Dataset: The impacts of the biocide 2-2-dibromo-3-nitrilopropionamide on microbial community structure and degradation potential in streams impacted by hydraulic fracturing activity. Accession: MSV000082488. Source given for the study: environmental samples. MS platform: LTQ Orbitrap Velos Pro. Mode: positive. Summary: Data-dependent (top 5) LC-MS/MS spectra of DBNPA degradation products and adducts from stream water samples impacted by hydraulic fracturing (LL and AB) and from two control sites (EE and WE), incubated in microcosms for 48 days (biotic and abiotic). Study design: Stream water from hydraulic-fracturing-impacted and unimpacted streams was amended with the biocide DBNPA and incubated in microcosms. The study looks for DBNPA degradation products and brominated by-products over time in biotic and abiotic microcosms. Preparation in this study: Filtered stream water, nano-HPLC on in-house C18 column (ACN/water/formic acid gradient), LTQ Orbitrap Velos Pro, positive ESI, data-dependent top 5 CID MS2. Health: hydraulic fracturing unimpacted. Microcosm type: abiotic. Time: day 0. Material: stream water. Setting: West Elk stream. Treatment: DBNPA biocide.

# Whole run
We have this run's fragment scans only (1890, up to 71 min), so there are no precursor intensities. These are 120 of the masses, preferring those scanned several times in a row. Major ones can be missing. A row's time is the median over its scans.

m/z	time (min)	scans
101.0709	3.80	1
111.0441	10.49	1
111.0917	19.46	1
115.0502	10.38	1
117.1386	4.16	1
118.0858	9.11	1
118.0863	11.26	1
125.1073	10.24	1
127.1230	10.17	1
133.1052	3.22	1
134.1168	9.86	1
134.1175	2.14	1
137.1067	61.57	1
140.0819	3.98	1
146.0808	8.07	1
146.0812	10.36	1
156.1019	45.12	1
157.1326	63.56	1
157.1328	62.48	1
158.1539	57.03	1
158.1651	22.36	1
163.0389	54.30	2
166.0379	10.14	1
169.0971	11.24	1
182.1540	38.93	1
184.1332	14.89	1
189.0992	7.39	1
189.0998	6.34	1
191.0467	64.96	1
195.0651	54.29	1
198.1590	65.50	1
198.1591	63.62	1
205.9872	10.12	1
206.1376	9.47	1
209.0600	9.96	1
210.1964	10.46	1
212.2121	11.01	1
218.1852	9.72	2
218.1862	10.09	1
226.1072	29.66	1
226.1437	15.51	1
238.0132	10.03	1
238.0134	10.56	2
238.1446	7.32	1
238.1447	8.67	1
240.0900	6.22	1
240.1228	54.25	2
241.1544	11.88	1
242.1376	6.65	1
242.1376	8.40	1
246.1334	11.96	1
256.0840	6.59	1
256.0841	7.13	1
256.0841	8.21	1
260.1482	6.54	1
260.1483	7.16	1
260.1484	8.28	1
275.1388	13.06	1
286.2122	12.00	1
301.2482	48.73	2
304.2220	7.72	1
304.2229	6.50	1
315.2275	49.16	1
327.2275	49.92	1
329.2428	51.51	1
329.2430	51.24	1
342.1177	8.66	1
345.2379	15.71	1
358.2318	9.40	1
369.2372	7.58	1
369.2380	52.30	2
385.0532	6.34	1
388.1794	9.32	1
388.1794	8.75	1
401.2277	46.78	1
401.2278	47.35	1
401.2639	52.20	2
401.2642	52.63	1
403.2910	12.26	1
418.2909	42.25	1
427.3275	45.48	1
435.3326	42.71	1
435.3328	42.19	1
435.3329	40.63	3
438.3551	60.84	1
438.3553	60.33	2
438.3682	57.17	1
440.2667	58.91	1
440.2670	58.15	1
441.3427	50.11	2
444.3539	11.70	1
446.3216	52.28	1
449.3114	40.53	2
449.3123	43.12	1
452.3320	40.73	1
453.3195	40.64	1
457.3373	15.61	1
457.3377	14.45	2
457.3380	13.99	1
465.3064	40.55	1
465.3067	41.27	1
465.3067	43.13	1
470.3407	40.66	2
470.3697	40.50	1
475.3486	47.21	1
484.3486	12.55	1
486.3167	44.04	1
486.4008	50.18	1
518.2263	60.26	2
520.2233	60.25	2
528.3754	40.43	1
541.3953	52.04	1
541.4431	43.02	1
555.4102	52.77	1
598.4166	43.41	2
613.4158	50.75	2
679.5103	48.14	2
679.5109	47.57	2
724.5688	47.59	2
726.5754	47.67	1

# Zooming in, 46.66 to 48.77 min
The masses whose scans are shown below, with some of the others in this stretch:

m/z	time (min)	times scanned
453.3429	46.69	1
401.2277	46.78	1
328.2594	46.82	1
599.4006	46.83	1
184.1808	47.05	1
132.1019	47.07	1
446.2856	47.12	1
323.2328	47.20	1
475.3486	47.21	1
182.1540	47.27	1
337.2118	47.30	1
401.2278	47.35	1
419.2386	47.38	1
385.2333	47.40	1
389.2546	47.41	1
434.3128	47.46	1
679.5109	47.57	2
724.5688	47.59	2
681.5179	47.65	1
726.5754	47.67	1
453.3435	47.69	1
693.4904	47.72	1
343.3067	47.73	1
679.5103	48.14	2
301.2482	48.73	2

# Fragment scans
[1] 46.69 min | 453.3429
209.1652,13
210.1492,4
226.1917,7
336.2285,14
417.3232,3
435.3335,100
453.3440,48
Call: Tentatively O=C1CCCCC(=O)NCCCCCCNC(=O)CCCCC(=O)NCCCCCCN1 (C24H44N4O4, [M+H]+). Likely class: Lactams.
Possible structures for C24H44N4O4 [M+H]+ (probability): O=C1CCCCC(=O)NCCCCCCNC(=O)CCCCC(=O)NCCCCCCN1 (0.65) | O=C1CCCCCNC(=O)CCCCCNC(=O)CCCCCNC(=O)CCCCCN1 (0.08) | none of these (0.27)
Assigned peaks: 209.1652 C12H21N2O+ | 210.1492 C12H20NO2+ | 226.1917 C12H24N3O+ | 336.2285 C18H30N3O3+ | 435.3335 C24H43N4O3+ (H2O lost) | 453.3440 C24H45N4O4+ (precursor)

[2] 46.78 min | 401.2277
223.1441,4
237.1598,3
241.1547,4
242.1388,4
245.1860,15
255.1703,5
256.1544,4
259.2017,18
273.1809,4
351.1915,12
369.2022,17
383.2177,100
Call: Ion C19H33N2O7+, likely [M+H]+ of C19H32N2O7; structure open.
Assigned peaks: 242.1388 C12H20NO4+ | 245.1860 C12H25N2O3+ | 255.1703 C13H23N2O3+ | 259.2017 C13H27N2O3+ | 351.1915 C18H27N2O5+ | 369.2022 C18H29N2O6+ (CH4O lost) | 383.2177 C19H31N2O6+ (H2O lost)

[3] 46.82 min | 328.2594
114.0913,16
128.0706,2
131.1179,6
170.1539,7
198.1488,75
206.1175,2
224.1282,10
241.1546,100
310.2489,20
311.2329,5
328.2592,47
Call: Ion C17H34N3O3+, likely [M+H]+ of C17H33N3O3; structure open.
Assigned peaks: 114.0913 C6H12NO+ | 131.1179 C6H15N2O+ | 170.1539 C10H20NO+ | 198.1488 C11H20NO2+ | 241.1546 C12H21N2O3+ (C5H13N lost) | 310.2489 C17H32N3O2+ (H2O lost) | 311.2329 C17H31N2O3+ (NH3 lost) | 328.2592 C17H34N3O3+ (precursor)

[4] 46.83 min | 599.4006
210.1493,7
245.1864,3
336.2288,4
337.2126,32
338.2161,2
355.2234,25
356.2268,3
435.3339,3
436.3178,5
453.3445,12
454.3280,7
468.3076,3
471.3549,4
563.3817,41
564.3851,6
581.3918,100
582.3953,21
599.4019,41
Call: Ion C30H55N4O8+, likely [M+H]+ of C30H54N4O8; structure open.
Possible structures for C30H54N4O8 [M+H]+ (probability): O=C(O)CCCCC(=O)NCCCCCCNC(=O)CCCCC(=O)NCCCCCCNC(=O)CCCCC(=O)O (in silico) (0.13) | O=C(O)CCCCCNC(=O)CCCCCNC(=O)CCCCCNC(=O)CCCCCNC(=O)CCCCC(=O)O (0.05) | O=C(O)CCCCCNC(=O)CCCCCNC(=O)CCCCC(=O)NCCCCCC(=O)NCCCCCC(=O)O (0.03) | none of these (0.79)
Assigned peaks: 210.1493 C12H20NO2+ | 337.2126 C18H29N2O4+ | 355.2234 C18H31N2O5+ | 436.3178 C24H42N3O4+ | 453.3445 C24H45N4O4+ | 454.3280 C24H44N3O5+ | 563.3817 C30H51N4O6+ (2 H2O lost) | 581.3918 C30H53N4O7+ (H2O lost) | 599.4019 C30H55N4O8+ (precursor)

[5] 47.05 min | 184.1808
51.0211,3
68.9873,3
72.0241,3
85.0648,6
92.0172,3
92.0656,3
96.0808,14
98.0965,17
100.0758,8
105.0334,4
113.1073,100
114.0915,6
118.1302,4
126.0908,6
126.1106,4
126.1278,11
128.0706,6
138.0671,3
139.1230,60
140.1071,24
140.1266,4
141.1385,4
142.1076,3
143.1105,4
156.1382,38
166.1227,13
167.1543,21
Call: Best ion formula, uncertain: C10H22N3+. This spectrum alone may not be enough to confirm it.
Assigned peaks: 96.0808 C6H10N+ (C4H12N2 lost) | 98.0965 C6H12N+ (C4H10N2 lost) | 113.1073 C6H13N2+ (C4H9N lost) | 126.1278 C8H16N+ (C2H6N2 lost) | 139.1230 C8H15N2+ (C2H7N lost) | 141.1385 C8H17N2+ (C2H5N lost) | 167.1543 C10H19N2+ (NH3 lost)

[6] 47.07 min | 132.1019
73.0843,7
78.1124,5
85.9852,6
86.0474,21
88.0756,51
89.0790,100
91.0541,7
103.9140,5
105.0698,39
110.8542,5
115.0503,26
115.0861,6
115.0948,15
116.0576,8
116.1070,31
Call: Ion C6H14NO2+, likely [M+H]+ of C6H13NO2; structure open. Some main peaks are unassigned, so the spectrum may be mixed.

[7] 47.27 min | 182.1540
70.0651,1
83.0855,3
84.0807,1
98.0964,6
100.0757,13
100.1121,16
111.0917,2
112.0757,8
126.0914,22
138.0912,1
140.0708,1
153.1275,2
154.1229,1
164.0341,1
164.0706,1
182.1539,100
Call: Ion C11H20NO+, likely [M+H]+ of C11H19NO; structure open.
Assigned peaks: 83.0855 C6H11+ (C5H9NO lost) | 98.0964 C6H12N+ (C5H8O lost) | 100.0757 C5H10NO+ (C6H10 lost) | 100.1121 C6H14N+ (C5H6O lost) | 112.0757 C6H10NO+ (C5H10 lost) | 126.0914 C7H12NO+ (C4H8 lost) | 153.1275 C10H17O+ (CH3N lost) | 182.1539 C11H20NO+ (precursor)

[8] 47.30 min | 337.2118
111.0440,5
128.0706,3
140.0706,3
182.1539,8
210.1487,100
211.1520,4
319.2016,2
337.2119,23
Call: Best ion formula, uncertain: C18H29N2O4+.
Assigned peaks: 111.0440 C6H7O2+ | 182.1539 C11H20NO+ | 210.1487 C12H20NO2+ | 337.2119 C18H29N2O4+ (precursor)

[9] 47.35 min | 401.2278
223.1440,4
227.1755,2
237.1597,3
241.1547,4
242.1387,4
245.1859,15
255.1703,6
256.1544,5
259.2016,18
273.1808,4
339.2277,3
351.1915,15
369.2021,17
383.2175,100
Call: The ion is C19H33N2O7+.
Assigned peaks: 223.1440 C12H19N2O2+ | 241.1547 C12H21N2O3+ | 242.1387 C12H20NO4+ | 245.1859 C12H25N2O3+ | 255.1703 C13H23N2O3+ | 256.1544 C13H22NO4+ | 259.2016 C13H27N2O3+ | 351.1915 C18H27N2O5+ | 369.2021 C18H29N2O6+ (CH4O lost) | 383.2175 C19H31N2O6+ (H2O lost)

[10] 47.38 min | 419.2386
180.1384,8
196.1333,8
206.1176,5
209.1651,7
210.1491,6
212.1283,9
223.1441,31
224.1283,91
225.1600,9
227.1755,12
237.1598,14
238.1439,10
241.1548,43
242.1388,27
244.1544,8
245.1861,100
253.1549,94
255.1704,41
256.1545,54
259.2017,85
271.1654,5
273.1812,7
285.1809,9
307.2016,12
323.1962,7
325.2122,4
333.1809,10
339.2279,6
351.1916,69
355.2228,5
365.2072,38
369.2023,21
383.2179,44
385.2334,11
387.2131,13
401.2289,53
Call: Best ion formula, uncertain: C19H35N2O8+. Another ion of the same compound would help confirm this.
Assigned peaks: 180.1384 C11H18NO+ | 196.1333 C11H18NO2+ | 206.1176 C12H16NO2+ | 209.1651 C12H21N2O+ | 210.1491 C12H20NO2+ | 212.1283 C11H18NO3+ | 223.1441 C12H19N2O2+ | 224.1283 C12H18NO3+ | 225.1600 C12H21N2O2+ | 227.1755 C12H23N2O2+ | 237.1598 C13H21N2O2+ | 238.1439 C13H20NO3+ | 241.1548 C12H21N2O3+ | 242.1388 C12H20NO4+ | 244.1544 C12H22NO4+ | 245.1861 C12H25N2O3+ | 253.1549 C13H21N2O3+ | 255.1704 C13H23N2O3+ | 256.1545 C13H22NO4+ | 259.2017 C13H27N2O3+ | 271.1654 C13H23N2O4+ | 273.1812 C13H25N2O4+ | 285.1809 C14H25N2O4+ | 307.2016 C17H27N2O3+ | 323.1962 C17H27N2O4+ | 325.2122 C17H29N2O4+ (C2H6O4 lost) | 333.1809 C18H25N2O4+ | 339.2279 C18H31N2O4+ (CH4O4 lost) | 351.1916 C18H27N2O5+ | 355.2228 C18H31N2O5+ (CH2O2 + H2O lost) | 365.2072 C19H29N2O5+ (3 H2O lost) | 369.2023 C18H29N2O6+ | 383.2179 C19H31N2O6+ (2 H2O lost) | 387.2131 C18H31N2O7+ (CH4O lost) | 401.2289 C19H33N2O7+ (H2O lost)

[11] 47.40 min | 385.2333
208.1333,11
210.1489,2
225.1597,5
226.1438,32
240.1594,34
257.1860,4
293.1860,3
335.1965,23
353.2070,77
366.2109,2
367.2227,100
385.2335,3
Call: Ion C19H33N2O6+, likely [M+H]+ of C19H32N2O6; structure open.
Assigned peaks: 208.1333 C12H18NO2+ | 225.1597 C12H21N2O2+ | 226.1438 C12H20NO3+ | 240.1594 C13H22NO3+ | 257.1860 C13H25N2O3+ | 335.1965 C18H27N2O4+ | 353.2070 C18H29N2O5+ (CH4O lost) | 367.2227 C19H31N2O5+ (H2O lost) | 385.2335 C19H33N2O6+ (precursor)

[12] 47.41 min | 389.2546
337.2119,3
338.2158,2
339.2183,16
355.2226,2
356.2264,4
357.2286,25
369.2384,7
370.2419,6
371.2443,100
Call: Best ion formula, uncertain: C19H35N2O6+. What was isolated is the M+2 isotope of that ion.

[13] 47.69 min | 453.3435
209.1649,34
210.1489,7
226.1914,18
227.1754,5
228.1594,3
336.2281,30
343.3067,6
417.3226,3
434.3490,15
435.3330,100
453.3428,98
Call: The ion is C24H45N4O4+. Likely class: Lactams.
Assigned peaks: 209.1649 C12H21N2O+ | 210.1489 C12H20NO2+ | 226.1914 C12H24N3O+ | 227.1754 C12H23N2O2+ | 336.2281 C18H30N3O3+ | 343.3067 C18H39N4O2+ | 435.3330 C24H43N4O3+ (H2O lost) | 453.3428 C24H45N4O4+ (precursor)

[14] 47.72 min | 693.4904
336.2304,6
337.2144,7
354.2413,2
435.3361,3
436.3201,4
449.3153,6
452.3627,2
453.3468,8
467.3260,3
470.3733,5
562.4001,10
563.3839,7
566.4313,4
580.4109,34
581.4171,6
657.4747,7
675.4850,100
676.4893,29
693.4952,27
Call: Best ion formula, uncertain: C36H65N6O7+.
Assigned peaks: 449.3153 C24H41N4O4+ | 453.3468 C29H45N2O2+ | 675.4850 C36H63N6O6+ (H2O lost) | 693.4952 C36H65N6O7+ (precursor)

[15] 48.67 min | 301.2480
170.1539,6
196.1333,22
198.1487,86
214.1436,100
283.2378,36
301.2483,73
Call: Ion C16H33N2O3+, likely [M+H]+ of C16H32N2O3; structure open.
Assigned peaks: 170.1539 C10H20NO+ | 198.1487 C11H20NO2+ | 214.1436 C11H20NO3+ (C5H13N lost) | 283.2378 C16H31N2O2+ (H2O lost) | 301.2483 C16H33N2O3+ (precursor)

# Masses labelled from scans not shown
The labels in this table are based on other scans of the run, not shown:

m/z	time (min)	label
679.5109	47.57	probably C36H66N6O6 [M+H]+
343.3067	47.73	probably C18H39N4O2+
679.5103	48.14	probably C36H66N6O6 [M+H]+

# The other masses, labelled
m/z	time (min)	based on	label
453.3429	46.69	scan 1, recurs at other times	tentatively O=C1CCCCC(=O)NCCCCCCNC(=O)CCCCC(=O)NCCCCCCN1, C24H44N4O4 [M+H]+, usually a lab contaminant (perhaps background, or a peak's tail)
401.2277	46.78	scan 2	probably C19H32N2O7 [M+H]+
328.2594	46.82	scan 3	probably C17H33N3O3 [M+H]+
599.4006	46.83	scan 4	probably C30H54N4O8 [M+H]+
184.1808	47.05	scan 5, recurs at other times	tentatively C10H22N3+ (perhaps background, or a peak's tail)
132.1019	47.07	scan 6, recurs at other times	probably C6H13NO2 [M+H]+ (the spectrum may be mixed) (perhaps background, or a peak's tail)
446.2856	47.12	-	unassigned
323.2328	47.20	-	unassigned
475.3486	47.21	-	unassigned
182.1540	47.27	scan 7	probably C11H19NO [M+H]+
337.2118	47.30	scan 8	tentatively C18H29N2O4+
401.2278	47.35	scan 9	C19H33N2O7+
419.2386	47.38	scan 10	tentatively C19H35N2O8+
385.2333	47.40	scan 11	probably C19H32N2O6 [M+H]+
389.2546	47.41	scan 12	perhaps an isotope peak of C19H35N2O6+
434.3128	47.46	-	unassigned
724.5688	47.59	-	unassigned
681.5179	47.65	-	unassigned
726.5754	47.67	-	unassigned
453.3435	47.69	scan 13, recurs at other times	C24H45N4O4+ (perhaps background, or a peak's tail)
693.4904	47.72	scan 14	tentatively C36H65N6O7+
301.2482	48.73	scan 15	probably C16H32N2O3 [M+H]+